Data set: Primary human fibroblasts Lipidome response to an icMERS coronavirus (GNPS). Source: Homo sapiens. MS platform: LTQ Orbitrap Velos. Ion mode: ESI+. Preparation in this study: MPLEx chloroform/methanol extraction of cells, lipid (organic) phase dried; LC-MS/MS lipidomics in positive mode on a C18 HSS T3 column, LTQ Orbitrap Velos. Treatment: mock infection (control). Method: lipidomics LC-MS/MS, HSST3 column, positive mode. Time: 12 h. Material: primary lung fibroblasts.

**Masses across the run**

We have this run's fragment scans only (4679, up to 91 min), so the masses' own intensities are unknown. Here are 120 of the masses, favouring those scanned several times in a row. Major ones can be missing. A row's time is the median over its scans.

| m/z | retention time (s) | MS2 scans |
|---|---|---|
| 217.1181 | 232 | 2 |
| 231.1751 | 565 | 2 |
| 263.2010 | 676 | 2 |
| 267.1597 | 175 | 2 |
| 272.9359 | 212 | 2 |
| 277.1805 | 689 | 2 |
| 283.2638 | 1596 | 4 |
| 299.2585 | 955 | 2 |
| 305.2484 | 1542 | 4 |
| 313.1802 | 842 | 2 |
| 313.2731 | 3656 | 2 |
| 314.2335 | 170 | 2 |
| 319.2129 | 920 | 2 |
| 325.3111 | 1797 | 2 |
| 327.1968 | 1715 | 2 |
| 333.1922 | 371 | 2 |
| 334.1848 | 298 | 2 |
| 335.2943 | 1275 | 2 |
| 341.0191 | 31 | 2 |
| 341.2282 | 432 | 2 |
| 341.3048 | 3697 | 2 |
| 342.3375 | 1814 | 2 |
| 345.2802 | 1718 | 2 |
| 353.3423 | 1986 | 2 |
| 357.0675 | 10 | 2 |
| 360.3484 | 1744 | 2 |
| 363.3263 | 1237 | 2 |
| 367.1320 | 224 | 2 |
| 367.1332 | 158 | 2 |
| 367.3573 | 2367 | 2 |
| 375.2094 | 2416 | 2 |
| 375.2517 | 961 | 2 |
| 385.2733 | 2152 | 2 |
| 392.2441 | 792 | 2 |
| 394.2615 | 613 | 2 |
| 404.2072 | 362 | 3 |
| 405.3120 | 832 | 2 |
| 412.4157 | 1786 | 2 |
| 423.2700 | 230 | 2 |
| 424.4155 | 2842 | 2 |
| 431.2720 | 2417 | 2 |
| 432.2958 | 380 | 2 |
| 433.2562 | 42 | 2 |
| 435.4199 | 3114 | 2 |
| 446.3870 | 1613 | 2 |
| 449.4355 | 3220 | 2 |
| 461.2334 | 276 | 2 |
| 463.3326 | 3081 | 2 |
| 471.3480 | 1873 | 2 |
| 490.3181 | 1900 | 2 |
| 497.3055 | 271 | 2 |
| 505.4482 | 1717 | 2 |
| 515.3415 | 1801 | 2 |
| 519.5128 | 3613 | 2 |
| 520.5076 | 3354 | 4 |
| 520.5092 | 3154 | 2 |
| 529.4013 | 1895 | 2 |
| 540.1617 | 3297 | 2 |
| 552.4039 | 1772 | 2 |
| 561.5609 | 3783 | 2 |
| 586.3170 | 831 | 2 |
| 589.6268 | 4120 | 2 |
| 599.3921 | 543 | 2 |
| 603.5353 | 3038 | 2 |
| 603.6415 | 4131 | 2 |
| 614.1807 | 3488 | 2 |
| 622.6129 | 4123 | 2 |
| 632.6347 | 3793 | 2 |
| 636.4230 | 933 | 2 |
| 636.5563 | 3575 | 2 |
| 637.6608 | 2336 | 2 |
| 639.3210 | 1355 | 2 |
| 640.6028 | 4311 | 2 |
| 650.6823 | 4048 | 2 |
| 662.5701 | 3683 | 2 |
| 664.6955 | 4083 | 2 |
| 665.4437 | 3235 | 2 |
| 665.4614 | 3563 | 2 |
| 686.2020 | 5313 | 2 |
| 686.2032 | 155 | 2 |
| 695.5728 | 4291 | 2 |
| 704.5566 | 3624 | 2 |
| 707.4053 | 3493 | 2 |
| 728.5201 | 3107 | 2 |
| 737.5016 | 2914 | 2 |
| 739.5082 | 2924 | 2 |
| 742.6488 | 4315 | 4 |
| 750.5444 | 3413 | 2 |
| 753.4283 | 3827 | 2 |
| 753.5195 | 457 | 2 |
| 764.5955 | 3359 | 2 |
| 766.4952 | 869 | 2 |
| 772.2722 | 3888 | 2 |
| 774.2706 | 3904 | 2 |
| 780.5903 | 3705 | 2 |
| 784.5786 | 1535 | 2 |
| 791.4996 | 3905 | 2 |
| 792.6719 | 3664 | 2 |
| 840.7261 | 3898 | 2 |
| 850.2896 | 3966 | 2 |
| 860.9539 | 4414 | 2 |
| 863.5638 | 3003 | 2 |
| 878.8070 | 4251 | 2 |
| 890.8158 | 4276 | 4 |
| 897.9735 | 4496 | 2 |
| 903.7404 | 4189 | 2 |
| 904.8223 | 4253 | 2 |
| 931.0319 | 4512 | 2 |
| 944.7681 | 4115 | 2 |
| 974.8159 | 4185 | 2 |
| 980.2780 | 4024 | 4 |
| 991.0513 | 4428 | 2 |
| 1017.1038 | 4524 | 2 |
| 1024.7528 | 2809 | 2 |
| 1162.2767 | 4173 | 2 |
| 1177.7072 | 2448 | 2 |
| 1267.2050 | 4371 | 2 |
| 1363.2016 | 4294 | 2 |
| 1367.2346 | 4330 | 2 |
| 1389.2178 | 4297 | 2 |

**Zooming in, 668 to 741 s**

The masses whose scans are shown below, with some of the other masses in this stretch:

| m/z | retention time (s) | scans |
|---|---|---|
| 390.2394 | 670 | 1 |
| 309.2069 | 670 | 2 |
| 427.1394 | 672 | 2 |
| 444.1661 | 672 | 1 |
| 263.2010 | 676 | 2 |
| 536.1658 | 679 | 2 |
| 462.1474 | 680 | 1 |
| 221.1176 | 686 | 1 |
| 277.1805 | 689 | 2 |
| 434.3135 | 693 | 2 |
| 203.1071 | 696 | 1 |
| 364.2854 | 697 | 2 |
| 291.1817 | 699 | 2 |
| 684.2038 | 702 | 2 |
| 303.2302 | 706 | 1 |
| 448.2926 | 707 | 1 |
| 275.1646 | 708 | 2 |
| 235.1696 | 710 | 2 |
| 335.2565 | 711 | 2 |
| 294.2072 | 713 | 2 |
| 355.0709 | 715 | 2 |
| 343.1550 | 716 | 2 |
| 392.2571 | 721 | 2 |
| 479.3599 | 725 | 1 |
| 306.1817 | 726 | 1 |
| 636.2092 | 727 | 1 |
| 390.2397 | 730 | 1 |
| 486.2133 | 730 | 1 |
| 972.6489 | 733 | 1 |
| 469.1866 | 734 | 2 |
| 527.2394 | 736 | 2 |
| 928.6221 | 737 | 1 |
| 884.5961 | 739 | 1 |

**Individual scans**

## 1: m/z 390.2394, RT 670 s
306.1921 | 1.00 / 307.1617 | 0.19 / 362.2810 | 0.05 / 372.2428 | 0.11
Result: Ion formula probably C21H32N3O4+. This scan alone may not settle the call. Confidence 0.78.
Peak assignments: 306.1921 C17H26N2O3+•

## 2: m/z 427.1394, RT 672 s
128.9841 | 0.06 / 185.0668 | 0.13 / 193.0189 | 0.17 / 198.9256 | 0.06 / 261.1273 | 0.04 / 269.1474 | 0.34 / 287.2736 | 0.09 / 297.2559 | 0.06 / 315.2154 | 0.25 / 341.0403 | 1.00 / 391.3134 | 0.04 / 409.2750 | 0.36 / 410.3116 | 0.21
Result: Ion formula probably C23H23O8+. This scan alone may not settle the call. Some main peaks are unassigned, so the spectrum may be mixed.

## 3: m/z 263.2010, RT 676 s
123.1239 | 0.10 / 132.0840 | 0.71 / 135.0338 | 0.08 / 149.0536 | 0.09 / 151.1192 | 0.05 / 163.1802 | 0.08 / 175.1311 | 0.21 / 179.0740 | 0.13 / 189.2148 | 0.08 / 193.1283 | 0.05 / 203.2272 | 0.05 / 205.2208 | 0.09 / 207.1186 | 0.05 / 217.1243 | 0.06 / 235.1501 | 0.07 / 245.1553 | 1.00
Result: Ion formula probably C17H27O2+. This scan alone may not settle the call. Some main peaks are unassigned, so the spectrum may be mixed.

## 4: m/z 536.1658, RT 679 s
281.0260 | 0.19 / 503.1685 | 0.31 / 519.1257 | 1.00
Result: Likely siloxane background ion. This scan alone may not settle the call. Confidence 0.93.

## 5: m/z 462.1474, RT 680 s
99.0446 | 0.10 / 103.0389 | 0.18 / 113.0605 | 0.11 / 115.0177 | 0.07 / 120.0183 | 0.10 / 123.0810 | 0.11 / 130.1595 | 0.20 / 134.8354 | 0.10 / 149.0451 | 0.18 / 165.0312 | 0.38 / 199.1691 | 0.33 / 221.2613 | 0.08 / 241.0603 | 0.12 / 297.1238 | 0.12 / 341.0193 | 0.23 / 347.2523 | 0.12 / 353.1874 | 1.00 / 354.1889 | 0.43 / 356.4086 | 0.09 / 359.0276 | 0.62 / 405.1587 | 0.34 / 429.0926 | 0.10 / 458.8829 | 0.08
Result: Low-mass fragments fit 130.1595 C8H20N+, 123.0810 C8H11O+, 113.0605 C6H9O2+, 103.0389 C4H7O3+, 99.0446 C5H7O2+. No confident formula. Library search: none.

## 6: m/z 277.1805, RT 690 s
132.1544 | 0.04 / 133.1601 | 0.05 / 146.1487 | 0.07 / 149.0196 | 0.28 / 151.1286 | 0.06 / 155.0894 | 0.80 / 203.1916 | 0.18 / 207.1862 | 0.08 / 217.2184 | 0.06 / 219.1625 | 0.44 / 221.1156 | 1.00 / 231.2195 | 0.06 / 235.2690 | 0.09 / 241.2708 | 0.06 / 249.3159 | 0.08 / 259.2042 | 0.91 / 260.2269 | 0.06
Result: Ion formula probably C17H25O3+. Some main peaks are unassigned, so the spectrum may be mixed.

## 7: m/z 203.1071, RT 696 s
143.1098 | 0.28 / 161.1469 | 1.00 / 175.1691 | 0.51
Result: Ion formula C13H15O2+; adduct and structure open. This scan alone may not settle the call. Some main peaks are unassigned, so the spectrum may be mixed.

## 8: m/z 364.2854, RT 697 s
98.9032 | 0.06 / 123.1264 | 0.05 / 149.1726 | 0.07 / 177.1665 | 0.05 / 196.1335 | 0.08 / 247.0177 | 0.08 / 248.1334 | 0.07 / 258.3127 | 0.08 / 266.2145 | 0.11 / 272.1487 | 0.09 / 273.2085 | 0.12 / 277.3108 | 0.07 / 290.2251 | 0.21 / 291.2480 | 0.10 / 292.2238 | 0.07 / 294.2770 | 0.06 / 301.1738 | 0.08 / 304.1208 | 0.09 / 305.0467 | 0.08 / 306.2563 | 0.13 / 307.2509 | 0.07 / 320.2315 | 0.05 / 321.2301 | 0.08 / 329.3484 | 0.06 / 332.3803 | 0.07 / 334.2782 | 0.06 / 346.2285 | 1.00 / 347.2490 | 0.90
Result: Ion formula C22H38NO3+; adduct and structure open. This scan alone may not settle the call.

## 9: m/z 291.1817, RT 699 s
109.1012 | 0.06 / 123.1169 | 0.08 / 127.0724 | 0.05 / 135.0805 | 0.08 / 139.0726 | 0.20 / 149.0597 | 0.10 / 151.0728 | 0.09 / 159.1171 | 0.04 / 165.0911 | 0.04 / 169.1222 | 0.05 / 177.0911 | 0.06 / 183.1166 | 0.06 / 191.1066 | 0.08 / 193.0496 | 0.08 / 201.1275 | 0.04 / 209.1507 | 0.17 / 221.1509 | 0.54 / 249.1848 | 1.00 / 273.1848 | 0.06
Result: Low-mass fragments fit 123.1169 C9H15+, 109.1012 C8H13+. Ranked ion formulas (unconfirmed): C15H23N4O2+, score 0.13. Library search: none.

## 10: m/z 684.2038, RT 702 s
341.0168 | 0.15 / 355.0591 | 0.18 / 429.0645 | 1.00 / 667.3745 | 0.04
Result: Likely siloxane background ion. This scan alone may not settle the call. Confidence 0.93.

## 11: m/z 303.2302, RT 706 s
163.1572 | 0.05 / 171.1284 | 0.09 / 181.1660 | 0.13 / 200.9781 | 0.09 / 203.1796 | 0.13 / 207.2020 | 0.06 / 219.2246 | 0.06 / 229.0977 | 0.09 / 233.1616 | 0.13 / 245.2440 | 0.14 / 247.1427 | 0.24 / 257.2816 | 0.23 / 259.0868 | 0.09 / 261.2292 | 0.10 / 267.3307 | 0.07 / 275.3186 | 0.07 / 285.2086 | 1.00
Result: Ion formula probably C18H32NaO2+. This ion alone may not settle the call. Some main peaks are unassigned, so the spectrum may be mixed.

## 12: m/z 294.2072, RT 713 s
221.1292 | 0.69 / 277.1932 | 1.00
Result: Ion formula probably C17H28NO3+. Some main peaks are unassigned, so the spectrum may be mixed.

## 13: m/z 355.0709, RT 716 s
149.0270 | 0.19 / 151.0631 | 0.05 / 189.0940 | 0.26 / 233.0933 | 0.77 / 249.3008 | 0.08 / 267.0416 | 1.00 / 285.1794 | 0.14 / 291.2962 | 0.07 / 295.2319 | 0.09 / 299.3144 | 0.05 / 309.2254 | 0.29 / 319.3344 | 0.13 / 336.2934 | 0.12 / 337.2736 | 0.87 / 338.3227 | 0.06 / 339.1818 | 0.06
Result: Likely siloxane background ion. This scan alone may not settle the call. Confidence 0.93.

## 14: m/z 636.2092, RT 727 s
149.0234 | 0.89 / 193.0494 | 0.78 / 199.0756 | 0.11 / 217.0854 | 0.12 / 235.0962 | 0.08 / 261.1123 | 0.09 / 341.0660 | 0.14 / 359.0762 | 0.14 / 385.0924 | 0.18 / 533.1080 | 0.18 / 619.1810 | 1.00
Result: C33H34NO12+; most likely C33H30O12 as [M+NH4]+. No structure assigned. Confidence 0.87.
Peak assignments: 149.0234 C8H5O3+; 193.0494 C10H9O4+; 199.0756 C13H11O2+; 217.0854 C13H13O3+; 235.0962 C13H15O4+; 261.1123 C15H17O4+; 341.0660 C18H13O7+; 359.0762 C18H15O8+; 385.0924 C20H17O8+; 533.1080 C28H21O11+ (C5H13NO lost); 619.1810 C33H31O12+ (NH3 lost)

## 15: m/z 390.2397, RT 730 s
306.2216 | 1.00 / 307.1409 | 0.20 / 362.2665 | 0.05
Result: Ion formula probably C21H32N3O4+. This scan alone may not settle the call.

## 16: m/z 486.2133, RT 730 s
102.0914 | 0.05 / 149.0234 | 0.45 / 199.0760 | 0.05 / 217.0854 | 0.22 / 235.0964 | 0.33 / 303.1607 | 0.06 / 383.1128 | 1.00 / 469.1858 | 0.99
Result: C26H32NO8+; most likely C26H28O8 as [M+NH4]+. No structure assigned. Confidence 0.79.
Chance of each structure for C26H28O8 [M+NH4]+: CC1(C)COC(=O)c2ccc(cc2)C(=O)OCC(C)(C)COC(=O)c2ccc(cc2)C(=O)OC1 (0.18); CC1(C)COC(=O)c2cccc(c2)C(=O)OCC(C)(C)COC(=O)c2cccc(c2)C(=O)OC1 (0.18); CC1(C)COC(=O)c2ccccc2C(=O)OCC(C)(C)COC(=O)c2ccccc2C(=O)OC1 (0.17); O=C1OCCCCCOC(=O)c2ccc(cc2)C(=O)OCCCCCOC(=O)c2ccc1cc2 (0.04); not listed (0.43)
Peak assignments: 149.0234 C8H5O3+; 199.0760 C13H11O2+; 217.0854 C13H13O3+; 235.0964 C13H15O4+; 303.1607 C18H23O4+ (C8H9NO4 lost); 383.1128 C21H19O7+ (C5H13NO lost); 469.1858 C26H29O8+ (NH3 lost)

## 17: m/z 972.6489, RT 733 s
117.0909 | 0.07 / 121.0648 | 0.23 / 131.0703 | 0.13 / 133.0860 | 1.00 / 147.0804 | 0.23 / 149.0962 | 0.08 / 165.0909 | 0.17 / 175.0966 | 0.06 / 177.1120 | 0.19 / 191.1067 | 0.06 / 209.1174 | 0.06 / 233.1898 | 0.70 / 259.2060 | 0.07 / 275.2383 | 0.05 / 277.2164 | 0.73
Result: C48H94NO18+; most likely C48H90O18 as [M+NH4]+. No structure assigned. Confidence 0.71.
Chance of each structure for C48H90O18 [M+NH4]+: CC(C)(C)CC(C)(C)c1ccc(OCCOCCOCCOCCOCCOCCOCCOCCOCCOCCOCCOCCOCCOCCOCCOCCOCCO)cc1 (0.20); CCCCCCCCc1ccc(OCCOCCOCCOCCOCCOCCOCCOCCOCCOCCOCCOCCOCCOCCOCCOCCOCCO)cc1 (0.18); not listed (0.62)
Peak assignments: 117.0909 C6H13O2+; 121.0648 C8H9O+; 131.0703 C6H11O3+; 133.0860 C6H13O3+; 147.0804 C10H11O+; 149.0962 C10H13O+; 165.0909 C10H13O2+; 175.0966 C8H15O4+; 177.1120 C8H17O4+; 191.1067 C12H15O2+; 209.1174 C12H17O3+; 233.1898 C16H25O+; 259.2060 C18H27O+; 275.2383 C19H31O+; 277.2164 C18H29O2+

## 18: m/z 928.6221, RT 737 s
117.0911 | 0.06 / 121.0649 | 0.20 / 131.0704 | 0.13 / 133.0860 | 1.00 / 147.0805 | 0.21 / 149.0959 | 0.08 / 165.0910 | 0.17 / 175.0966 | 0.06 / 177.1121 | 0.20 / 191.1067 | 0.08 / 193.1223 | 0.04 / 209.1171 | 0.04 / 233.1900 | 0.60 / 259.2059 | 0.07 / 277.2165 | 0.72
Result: C46H90NO17+; most likely C46H86O17 as [M+NH4]+. No structure assigned. Confidence 0.76.
Chance of each structure for C46H86O17 [M+NH4]+: CC(C)(C)CC(C)(C)c1ccc(OCCOCCOCCOCCOCCOCCOCCOCCOCCOCCOCCOCCOCCOCCOCCOCCO)cc1 (0.27); CCCCCCCCc1ccc(OCCOCCOCCOCCOCCOCCOCCOCCOCCOCCOCCOCCOCCOCCOCCOCCO)cc1 (0.13); not listed (0.60)
Peak assignments: 117.0911 C6H13O2+; 121.0649 C8H9O+; 131.0704 C6H11O3+; 133.0860 C6H13O3+; 147.0805 C10H11O+; 149.0959 C10H13O+; 165.0910 C10H13O2+; 175.0966 C8H15O4+; 177.1121 C8H17O4+; 191.1067 C12H15O2+; 193.1223 C12H17O2+; 209.1171 C12H17O3+; 233.1900 C16H25O+; 259.2059 C18H27O+; 277.2165 C18H29O2+

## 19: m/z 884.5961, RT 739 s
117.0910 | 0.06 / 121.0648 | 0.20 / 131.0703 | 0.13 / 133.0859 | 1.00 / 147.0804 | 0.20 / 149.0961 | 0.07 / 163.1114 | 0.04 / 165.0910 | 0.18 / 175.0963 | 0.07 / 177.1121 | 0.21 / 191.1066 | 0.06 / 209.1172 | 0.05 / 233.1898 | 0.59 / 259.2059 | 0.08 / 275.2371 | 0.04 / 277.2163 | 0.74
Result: C44H86NO16+; most likely C44H82O16 as [M+NH4]+. No structure assigned. Confidence 0.72.
Chance of each structure for C44H82O16 [M+NH4]+: CC(C)(C)CC(C)(C)c1ccc(OCCOCCOCCOCCOCCOCCOCCOCCOCCOCCOCCOCCOCCOCCOCCO)cc1 (0.31); CCCCCCCCc1ccc(OCCOCCOCCOCCOCCOCCOCCOCCOCCOCCOCCOCCOCCOCCOCCO)cc1 (0.12); not listed (0.57)
Peak assignments: 117.0910 C6H13O2+; 121.0648 C8H9O+; 131.0703 C6H11O3+; 133.0859 C6H13O3+; 147.0804 C10H11O+; 149.0961 C10H13O+; 163.1114 C11H15O+; 165.0910 C10H13O2+; 175.0963 C8H15O4+; 177.1121 C8H17O4+; 191.1066 C12H15O2+; 209.1172 C12H17O3+; 233.1898 C16H25O+; 259.2059 C18H27O+; 275.2371 C19H31O+; 277.2163 C18H29O2+

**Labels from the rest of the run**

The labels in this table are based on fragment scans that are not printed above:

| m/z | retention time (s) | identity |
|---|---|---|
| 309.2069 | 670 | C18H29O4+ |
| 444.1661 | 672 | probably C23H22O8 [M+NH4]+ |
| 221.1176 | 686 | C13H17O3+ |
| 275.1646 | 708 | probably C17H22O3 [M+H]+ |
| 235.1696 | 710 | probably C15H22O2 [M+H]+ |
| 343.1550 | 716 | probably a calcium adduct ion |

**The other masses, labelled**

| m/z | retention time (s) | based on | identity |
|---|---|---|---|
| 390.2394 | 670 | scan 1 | tentatively C21H32N3O4+ |
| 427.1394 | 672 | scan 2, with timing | probably [M+H]+ of the molecule that gives 444.1661 (C23H22O8) |
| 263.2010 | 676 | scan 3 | tentatively C17H27O2+ (the spectrum may be mixed) |
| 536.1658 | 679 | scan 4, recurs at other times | probably a siloxane background ion (perhaps background, or a peak's tail) |
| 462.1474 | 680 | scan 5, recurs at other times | no label (perhaps background, or a peak's tail) |
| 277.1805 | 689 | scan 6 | tentatively C17H25O3+ (the spectrum may be mixed) |
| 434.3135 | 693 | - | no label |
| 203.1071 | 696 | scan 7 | probably C13H15O2+ (the spectrum may be mixed) |
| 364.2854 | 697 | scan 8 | probably C22H38NO3+ |
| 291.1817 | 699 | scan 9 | no label |
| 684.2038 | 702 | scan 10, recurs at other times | probably a siloxane background ion (perhaps background, or a peak's tail) |
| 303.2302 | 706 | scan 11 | tentatively C18H32NaO2+ (the spectrum may be mixed) |
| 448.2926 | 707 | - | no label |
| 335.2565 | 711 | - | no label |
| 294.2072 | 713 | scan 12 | tentatively C17H28NO3+ (the spectrum may be mixed) |
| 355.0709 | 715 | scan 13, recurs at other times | probably a siloxane background ion (perhaps background, or a peak's tail) |
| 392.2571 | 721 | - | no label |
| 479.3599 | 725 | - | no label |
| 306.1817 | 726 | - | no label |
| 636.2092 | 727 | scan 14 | probably C33H30O12 [M+NH4]+ |
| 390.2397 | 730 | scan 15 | tentatively C21H32N3O4+ |
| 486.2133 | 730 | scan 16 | probably C26H28O8 [M+NH4]+ |
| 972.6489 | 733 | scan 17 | probably C48H90O18 [M+NH4]+ |
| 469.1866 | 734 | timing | probably [M+H]+ of the molecule that gives 486.2133 (C26H28O8) |
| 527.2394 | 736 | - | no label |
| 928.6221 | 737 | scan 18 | probably C46H86O17 [M+NH4]+ |
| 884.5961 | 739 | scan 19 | probably C44H82O16 [M+NH4]+ |

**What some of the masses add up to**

- At 672 s, 2 masses probably come from one molecule, C23H22O8: 444.1661 [M+NH4]+ and 427.1394 [M+H]+.
- At 730 s, 2 masses probably come from one molecule, C26H28O8: 486.2133 [M+NH4]+ and 469.1866 [M+H]+.